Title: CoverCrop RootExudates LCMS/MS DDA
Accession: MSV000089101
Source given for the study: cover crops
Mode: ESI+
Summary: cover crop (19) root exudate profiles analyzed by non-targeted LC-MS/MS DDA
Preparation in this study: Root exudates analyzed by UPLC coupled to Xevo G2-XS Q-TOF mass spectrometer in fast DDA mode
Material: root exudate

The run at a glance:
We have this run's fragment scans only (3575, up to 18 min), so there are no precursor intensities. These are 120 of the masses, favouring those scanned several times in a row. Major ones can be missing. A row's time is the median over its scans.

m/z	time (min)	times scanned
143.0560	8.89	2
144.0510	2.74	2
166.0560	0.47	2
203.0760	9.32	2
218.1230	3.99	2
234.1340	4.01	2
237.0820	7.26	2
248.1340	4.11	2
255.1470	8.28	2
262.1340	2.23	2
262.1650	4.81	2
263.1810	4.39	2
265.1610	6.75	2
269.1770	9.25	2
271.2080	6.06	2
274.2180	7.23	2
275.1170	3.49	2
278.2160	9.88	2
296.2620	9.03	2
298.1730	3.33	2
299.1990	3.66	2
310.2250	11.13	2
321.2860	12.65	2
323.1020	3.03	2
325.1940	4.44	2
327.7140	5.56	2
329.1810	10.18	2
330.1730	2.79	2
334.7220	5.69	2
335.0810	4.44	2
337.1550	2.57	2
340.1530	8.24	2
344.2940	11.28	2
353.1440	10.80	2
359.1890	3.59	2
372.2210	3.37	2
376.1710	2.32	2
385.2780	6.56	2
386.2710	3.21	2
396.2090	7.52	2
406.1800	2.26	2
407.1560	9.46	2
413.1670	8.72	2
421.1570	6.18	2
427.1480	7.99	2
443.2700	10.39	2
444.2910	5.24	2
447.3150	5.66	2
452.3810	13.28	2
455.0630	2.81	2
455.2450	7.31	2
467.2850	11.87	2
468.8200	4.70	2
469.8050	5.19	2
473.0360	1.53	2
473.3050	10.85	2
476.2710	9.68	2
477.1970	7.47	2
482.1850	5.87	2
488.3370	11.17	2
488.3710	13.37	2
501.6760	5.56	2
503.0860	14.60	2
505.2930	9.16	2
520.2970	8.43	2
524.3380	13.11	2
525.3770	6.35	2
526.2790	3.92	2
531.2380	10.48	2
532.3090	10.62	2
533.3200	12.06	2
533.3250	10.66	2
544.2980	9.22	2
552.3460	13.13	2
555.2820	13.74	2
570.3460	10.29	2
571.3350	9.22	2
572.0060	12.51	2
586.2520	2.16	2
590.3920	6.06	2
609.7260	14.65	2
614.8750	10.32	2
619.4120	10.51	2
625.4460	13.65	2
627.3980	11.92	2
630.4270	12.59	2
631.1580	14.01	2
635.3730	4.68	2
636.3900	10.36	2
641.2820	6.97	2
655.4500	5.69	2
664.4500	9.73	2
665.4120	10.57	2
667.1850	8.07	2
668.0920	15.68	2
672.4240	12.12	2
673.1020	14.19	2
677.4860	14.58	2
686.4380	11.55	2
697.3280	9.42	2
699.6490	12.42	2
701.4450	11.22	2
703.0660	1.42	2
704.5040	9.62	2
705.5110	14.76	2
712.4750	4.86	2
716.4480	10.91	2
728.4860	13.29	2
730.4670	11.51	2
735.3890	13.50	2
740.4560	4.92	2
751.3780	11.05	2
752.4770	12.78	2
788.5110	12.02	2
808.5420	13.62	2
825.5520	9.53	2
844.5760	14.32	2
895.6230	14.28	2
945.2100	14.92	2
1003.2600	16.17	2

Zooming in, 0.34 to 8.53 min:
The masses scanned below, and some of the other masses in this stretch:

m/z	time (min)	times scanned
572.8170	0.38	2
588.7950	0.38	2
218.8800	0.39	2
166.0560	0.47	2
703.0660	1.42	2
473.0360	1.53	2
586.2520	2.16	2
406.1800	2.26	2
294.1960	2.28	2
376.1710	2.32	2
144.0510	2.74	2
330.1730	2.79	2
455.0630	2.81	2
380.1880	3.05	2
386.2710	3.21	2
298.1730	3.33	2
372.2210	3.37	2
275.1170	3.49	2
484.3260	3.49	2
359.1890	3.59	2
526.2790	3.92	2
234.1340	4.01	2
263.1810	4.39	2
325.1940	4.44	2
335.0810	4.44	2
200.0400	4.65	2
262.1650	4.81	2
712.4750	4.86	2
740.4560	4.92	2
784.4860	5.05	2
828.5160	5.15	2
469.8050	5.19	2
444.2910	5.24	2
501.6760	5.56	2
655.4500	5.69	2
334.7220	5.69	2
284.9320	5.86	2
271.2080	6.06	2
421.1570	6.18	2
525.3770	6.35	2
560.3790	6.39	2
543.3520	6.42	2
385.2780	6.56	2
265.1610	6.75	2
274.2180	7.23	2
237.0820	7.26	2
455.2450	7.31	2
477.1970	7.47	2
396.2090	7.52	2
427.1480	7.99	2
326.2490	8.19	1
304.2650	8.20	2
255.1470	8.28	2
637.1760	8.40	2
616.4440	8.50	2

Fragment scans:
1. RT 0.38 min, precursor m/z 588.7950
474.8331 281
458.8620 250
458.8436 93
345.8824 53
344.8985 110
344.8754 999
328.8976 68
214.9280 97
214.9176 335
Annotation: Reads as inorganic or metal-containing ion.

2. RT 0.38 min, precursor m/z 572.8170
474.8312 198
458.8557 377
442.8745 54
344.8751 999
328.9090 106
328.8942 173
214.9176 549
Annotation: Reads as inorganic or metal-containing ion.

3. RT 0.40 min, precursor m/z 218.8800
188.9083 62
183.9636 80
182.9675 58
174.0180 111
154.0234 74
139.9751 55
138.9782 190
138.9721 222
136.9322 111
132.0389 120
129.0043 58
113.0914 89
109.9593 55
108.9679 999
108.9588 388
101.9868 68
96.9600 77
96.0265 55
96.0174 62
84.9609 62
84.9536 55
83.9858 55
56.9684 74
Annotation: Reads as inorganic or metal-containing ion.

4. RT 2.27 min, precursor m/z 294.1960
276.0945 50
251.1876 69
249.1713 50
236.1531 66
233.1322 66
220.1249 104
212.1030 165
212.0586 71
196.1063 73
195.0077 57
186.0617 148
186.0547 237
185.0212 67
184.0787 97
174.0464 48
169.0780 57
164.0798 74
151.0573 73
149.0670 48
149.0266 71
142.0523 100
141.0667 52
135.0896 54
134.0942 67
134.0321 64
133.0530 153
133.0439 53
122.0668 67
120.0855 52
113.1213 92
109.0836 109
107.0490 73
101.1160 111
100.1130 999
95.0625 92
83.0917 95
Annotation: Ion formula probably C19H24N3+.
Structure candidates for C19H23N3 [M+H]+, most likely first:
  0.38 Dabequine, CCN(CC)CCNc1ccnc2cc3ccccc3cc12
  0.62 none of these
Peak assignments:
  100.1130: C6H14N+
  233.1322: C18H17+

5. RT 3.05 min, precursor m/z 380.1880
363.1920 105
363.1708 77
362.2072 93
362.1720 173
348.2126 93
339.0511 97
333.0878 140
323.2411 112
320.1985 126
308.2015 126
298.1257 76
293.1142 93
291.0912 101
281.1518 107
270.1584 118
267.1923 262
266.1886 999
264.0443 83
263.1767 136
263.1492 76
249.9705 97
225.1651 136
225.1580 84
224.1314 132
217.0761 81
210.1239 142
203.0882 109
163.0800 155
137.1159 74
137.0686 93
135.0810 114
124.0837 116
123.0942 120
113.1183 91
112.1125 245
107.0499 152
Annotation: Tentatively CC(C)CC(NC(=O)C1OC1C(=O)O)C(=O)NCCCCNC(=N)N or a related isomer (C15H27N5O5, [M+Na]+).
Peak assignments:
  107.0499: C7H7O+
  112.1125: C7H14N+
  135.0810: C9H11O+
  137.0686: C5H10N2NaO+
  203.0882: C7H16NaO5+
  266.1886: C14H24N3O2+
  281.1518: C14H21N2O4+

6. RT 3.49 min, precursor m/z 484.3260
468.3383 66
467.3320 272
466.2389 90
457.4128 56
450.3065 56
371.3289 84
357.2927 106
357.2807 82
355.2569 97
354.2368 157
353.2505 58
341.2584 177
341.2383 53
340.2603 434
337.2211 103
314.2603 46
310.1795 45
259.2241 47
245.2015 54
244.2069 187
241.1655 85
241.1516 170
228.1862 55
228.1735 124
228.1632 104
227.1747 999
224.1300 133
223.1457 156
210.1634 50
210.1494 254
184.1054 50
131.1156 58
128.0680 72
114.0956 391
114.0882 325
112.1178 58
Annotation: Ion formula probably C26H46NO7+. This spectrum alone may not be enough to confirm it.

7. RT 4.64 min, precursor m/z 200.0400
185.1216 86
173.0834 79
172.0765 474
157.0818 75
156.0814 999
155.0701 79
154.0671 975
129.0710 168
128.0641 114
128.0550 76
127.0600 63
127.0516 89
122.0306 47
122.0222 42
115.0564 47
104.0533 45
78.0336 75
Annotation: Probably not a sample metabolite as such: calcium adduct ion, CaC5H12N4S+.

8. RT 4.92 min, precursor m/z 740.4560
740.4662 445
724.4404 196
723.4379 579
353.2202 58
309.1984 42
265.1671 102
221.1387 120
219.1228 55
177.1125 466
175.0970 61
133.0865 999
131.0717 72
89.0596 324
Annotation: Tentatively HO-PEG16-OH, OCCOCCOCCOCCOCCOCCOCCOCCOCCOCCOCCOCCOCCOCCOCCOCCO (C32H66O17, [M+NH4]+). This scan alone may not settle the call.
Structure candidates for C32H66O17 [M+NH4]+, most likely first:
  0.51 HO-PEG16-OH, OCCOCCOCCOCCOCCOCCOCCOCCOCCOCCOCCOCCOCCOCCOCCOCCO
  0.49 none of these
Peak assignments:
  89.0596: C4H9O2+
  131.0717: C6H11O3+
  133.0865: C6H13O3+
  175.0970: C8H15O4+
  177.1125: C8H17O4+
  219.1228: C10H19O5+
  221.1387: C10H21O5+
  723.4379: C32H67O17+
  740.4662: C32H70NO17+ (precursor)

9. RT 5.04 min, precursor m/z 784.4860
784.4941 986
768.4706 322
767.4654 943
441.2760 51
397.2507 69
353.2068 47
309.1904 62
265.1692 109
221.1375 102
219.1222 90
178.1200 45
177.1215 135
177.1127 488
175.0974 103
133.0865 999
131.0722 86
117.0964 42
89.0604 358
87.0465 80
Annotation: Likely HO-PEG17-OH, OCCOCCOCCOCCOCCOCCOCCOCCOCCOCCOCCOCCOCCOCCOCCOCCOCCO (C34H70O18, [M+NH4]+). Class: Organooxygen compounds.
Structure candidates for C34H70O18 [M+NH4]+, most likely first:
  0.79 HO-PEG17-OH, OCCOCCOCCOCCOCCOCCOCCOCCOCCOCCOCCOCCOCCOCCOCCOCCOCCO
  0.21 none of these
Peak assignments:
  89.0604: C4H9O2+ (*CCOCCO)
  133.0865: C6H13O3+ (*CCOCCOCCO)
  175.0974: C8H15O4+
  177.1127: C8H17O4+ (*CCOCCOCCOCCO)
  219.1222: C10H19O5+
  221.1375: C10H21O5+ (*CCOCCOCCOCCOCCO)
  309.1904: C14H29O7+ (*CCOCCOCCOCCOCCOCCOCCO)
  397.2507: C29H33O+
  767.4654: C34H71O18+
  784.4941: C34H74NO18+ (precursor)

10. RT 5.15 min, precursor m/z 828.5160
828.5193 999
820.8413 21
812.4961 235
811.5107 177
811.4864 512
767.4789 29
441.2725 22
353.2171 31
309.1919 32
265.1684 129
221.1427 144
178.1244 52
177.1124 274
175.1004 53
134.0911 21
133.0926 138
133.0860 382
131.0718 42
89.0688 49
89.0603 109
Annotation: Ion formula probably C36H78NO19+.
Peak assignments:
  89.0603: C4H9O2+
  131.0718: C6H11O3+
  133.0860: C6H13O3+
  177.1124: C8H17O4+
  309.1919: C14H29O7+
  353.2171: C16H33O8+
  811.4864: C36H75O19+
  828.5193: C36H78NO19+ (precursor)

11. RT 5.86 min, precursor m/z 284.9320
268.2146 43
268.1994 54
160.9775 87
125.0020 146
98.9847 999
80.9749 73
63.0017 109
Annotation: Reads as inorganic or metal-containing ion.

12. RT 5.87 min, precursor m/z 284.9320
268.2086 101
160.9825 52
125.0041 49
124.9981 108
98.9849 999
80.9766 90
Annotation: Reads as inorganic or metal-containing ion.

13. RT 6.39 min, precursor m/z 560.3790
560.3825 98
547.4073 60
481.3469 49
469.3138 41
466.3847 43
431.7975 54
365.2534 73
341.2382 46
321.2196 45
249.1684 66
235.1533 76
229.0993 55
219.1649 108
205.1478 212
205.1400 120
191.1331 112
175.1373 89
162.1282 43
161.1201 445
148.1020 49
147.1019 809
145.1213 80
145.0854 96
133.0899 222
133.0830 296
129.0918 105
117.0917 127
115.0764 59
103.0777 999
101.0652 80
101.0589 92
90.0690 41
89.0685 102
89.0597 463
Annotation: Ion formula probably C29H54NO9+. This spectrum alone may not be enough to confirm it.
Peak assignments:
  89.0597: C4H9O2+
  101.0589: C5H9O2+
  115.0764: C6H11O2+
  117.0917: C6H13O2+
  129.0918: C7H13O2+
  145.0854: C7H13O3+
  145.1213: C8H17O2+
  147.1019: C7H15O3+
  162.1282: C11H16N+
  229.0993: C18H13+
  235.1533: C11H23O5+
  249.1684: C12H25O5+
  365.2534: C18H37O7+
  469.3138: C26H45O7+
  560.3825: C29H54NO9+ (precursor)

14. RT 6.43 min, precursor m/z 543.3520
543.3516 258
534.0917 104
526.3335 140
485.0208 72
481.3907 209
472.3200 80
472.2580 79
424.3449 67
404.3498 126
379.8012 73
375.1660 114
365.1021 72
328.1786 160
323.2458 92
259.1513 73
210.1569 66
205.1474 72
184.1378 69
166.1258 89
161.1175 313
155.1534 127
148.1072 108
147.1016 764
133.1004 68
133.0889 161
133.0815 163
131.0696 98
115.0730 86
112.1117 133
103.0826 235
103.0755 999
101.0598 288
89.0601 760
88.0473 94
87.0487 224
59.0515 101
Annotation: Ion formula probably C29H51O9+. This spectrum alone may not be enough to confirm it.
Structure candidates for C29H50O9 [M+H]+, most likely first:
  0.25 CCCCCCCCCc1ccc(OCCOCCOCCOCCOCCOCCOCC(=O)O)cc1
  0.75 none of these
Peak assignments:
  89.0601: C4H9O2+
  101.0598: C5H9O2+
  103.0755: C5H11O2+
  131.0696: C6H11O3+
  133.1004: C10H13+
  147.1016: C7H15O3+
  161.1175: C8H17O3+
  323.2458: C16H35O6+
  375.1660: C17H27O9+
  543.3516: C29H51O9+ (precursor)

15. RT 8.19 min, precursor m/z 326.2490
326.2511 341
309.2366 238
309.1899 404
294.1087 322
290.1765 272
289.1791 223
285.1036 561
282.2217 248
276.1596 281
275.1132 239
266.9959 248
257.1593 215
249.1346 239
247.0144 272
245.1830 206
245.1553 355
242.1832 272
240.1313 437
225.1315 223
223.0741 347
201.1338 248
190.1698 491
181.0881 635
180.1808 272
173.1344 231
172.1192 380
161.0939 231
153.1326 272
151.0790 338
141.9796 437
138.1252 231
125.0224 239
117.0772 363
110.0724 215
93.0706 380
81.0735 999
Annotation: Composition C20H33NNaO+; not identified further. Another ion of the same compound would help confirm this.

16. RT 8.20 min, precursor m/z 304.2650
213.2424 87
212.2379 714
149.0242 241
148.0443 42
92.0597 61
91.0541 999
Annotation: C20H34NO+; most likely C20H33NO as [M+H]+. No structure assigned.
Structure candidates for C20H33NO [M+H]+, most likely first:
  0.13 N-benzyltridecanamide, CCCCCCCCCCCCC(=O)NCc1ccccc1 (in silico)
  0.04 N-(4-phenylbutyl)decanamide, CCCCCCCCCC(=O)NCCCCc1ccccc1
  0.83 none of these
Peak assignments:
  91.0541: C7H7+
  212.2379: C14H30N+

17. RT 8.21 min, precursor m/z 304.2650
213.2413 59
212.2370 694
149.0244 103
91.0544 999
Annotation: C20H34NO+; most likely C20H33NO as [M+H]+. No structure assigned.
Structure candidates for C20H33NO [M+H]+, most likely first:
  0.13 N-benzyltridecanamide, CCCCCCCCCCCCC(=O)NCc1ccccc1 (in silico)
  0.04 N-(4-phenylbutyl)decanamide, CCCCCCCCCC(=O)NCCCCc1ccccc1
  0.83 none of these
Peak assignments:
  91.0544: C7H7+
  212.2370: C14H30N+

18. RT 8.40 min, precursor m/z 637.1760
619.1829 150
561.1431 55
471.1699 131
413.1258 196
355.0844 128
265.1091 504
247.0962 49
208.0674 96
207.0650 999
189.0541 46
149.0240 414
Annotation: Ion formula probably C29H33O16+.
Peak assignments:
  149.0240: C8H5O3+
  189.0541: C11H9O3+
  207.0650: C11H11O4+
  247.0962: C14H15O4+
  265.1091: C14H17O5+
  561.1431: C23H29O16+

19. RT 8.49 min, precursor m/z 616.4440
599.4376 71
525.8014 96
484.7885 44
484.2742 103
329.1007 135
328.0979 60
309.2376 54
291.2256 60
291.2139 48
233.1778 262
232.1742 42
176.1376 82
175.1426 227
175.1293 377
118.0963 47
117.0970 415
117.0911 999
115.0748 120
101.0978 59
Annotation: Ion formula probably C33H62NO9+.
Peak assignments:
  115.0748: C6H11O2+
  117.0911: C6H13O2+
  291.2139: C15H31O5+

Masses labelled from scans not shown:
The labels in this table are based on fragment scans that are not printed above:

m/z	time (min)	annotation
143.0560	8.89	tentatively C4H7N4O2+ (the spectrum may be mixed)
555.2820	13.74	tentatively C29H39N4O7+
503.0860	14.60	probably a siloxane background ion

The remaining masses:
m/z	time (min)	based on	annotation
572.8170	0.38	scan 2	probably an inorganic or metal-containing ion
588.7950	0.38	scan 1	probably an inorganic or metal-containing ion
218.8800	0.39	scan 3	probably an inorganic or metal-containing ion
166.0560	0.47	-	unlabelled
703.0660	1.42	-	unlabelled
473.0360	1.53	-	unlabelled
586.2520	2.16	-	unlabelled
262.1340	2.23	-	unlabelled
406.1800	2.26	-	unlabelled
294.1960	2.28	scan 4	tentatively C19H24N3+
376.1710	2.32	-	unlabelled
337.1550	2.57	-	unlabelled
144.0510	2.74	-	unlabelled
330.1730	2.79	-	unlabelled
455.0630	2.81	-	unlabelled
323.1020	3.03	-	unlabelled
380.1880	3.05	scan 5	tentatively CC(C)CC(NC(=O)C1OC1C(=O)O)C(=O)NCCCCNC(=N)N or an isomer, C15H27N5O5 [M+Na]+, usually a lab contaminant
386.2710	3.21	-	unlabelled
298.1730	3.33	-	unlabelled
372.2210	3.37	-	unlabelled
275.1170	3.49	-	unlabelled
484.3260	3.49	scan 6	tentatively C26H46NO7+
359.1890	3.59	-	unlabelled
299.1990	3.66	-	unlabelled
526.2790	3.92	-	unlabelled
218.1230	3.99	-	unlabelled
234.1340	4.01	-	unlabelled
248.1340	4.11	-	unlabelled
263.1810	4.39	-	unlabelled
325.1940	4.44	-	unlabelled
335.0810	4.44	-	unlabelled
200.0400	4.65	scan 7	probably a calcium adduct ion
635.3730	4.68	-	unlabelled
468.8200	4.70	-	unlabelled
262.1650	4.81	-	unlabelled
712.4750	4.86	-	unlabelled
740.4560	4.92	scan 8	tentatively HO-PEG16-OH, C32H66O17 [M+NH4]+, usually a lab contaminant
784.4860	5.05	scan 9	likely HO-PEG17-OH, C34H70O18 [M+NH4]+, usually a lab contaminant
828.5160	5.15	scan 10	tentatively C36H78NO19+, in a PEG-type series, so probably a contaminant
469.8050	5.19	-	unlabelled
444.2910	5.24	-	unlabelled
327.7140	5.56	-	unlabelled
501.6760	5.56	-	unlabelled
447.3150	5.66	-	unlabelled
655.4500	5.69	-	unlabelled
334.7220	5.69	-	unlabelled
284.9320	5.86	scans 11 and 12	probably an inorganic or metal-containing ion
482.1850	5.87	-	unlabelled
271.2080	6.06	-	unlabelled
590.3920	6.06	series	probably an ethoxylated polymer, one of a series with steps of C2H4O
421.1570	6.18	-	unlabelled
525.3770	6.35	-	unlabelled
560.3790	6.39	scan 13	tentatively C29H54NO9+
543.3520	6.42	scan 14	tentatively C29H51O9+
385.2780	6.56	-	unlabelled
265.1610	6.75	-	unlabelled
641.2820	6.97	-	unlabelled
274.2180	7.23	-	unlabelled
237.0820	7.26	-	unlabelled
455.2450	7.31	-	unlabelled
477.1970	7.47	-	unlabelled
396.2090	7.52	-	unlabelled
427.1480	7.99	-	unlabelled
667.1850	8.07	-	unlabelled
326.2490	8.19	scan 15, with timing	probably [M+Na]+ of the molecule that gives 304.2650 (C20H33NO)
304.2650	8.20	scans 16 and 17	probably C20H33NO [M+H]+
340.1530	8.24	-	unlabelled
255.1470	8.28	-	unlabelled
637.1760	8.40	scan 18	tentatively C29H33O16+
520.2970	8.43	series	probably an ethoxylated polymer, one of a series with steps of C2H4O
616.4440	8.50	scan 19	tentatively C33H62NO9+
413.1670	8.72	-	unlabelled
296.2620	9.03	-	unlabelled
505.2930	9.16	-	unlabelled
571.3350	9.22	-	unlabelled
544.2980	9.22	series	probably an ethoxylated polymer, one of a series with steps of C2H4O
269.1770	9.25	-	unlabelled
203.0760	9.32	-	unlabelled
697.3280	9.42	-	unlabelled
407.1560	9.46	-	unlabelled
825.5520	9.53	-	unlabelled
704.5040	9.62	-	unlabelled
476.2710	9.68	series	probably an ethoxylated polymer, one of a series with steps of C2H4O
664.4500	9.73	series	probably an ethoxylated polymer, one of a series with steps of C2H4O
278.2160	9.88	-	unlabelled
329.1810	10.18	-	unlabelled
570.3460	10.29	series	probably an ethoxylated polymer, one of a series with steps of C2H4O
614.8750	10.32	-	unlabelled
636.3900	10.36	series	probably an ethoxylated polymer, one of a series with steps of C2H4O
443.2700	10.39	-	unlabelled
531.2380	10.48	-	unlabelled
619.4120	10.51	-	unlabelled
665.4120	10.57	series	probably an ethoxylated polymer, one of a series with steps of C2H4O
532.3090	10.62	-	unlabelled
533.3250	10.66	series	probably an ethoxylated polymer, one of a series with steps of C2H4O
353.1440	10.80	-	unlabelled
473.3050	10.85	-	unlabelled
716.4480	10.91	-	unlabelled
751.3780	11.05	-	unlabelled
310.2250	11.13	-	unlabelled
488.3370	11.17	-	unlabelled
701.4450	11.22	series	probably an ethoxylated polymer, one of a series with steps of C2H4O
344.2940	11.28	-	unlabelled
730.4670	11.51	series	probably an ethoxylated polymer, one of a series with steps of C2H4O
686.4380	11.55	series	probably an ethoxylated polymer, one of a series with steps of C2H4O
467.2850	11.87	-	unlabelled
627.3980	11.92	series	probably an ethoxylated polymer, one of a series with steps of C2H4O
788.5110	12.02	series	probably an ethoxylated polymer, one of a series with steps of C2H4O
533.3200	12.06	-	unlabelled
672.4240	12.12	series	probably an ethoxylated polymer, one of a series with steps of C2H4O
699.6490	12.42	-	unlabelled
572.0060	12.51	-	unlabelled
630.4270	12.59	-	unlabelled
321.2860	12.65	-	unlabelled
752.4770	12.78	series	probably an ethoxylated polymer, one of a series with steps of C2H4O
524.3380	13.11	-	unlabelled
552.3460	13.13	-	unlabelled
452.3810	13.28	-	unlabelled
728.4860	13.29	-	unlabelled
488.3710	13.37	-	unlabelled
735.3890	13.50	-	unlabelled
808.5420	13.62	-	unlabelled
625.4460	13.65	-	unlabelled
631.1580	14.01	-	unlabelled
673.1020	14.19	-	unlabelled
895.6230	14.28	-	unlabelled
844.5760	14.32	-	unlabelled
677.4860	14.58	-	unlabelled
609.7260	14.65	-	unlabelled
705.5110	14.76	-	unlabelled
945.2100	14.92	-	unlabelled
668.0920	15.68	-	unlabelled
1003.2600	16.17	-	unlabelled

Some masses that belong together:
- At 8.20 min, 2 masses probably come from one molecule, C20H33NO: 304.2650 [M+H]+ and 326.2490 [M+Na]+.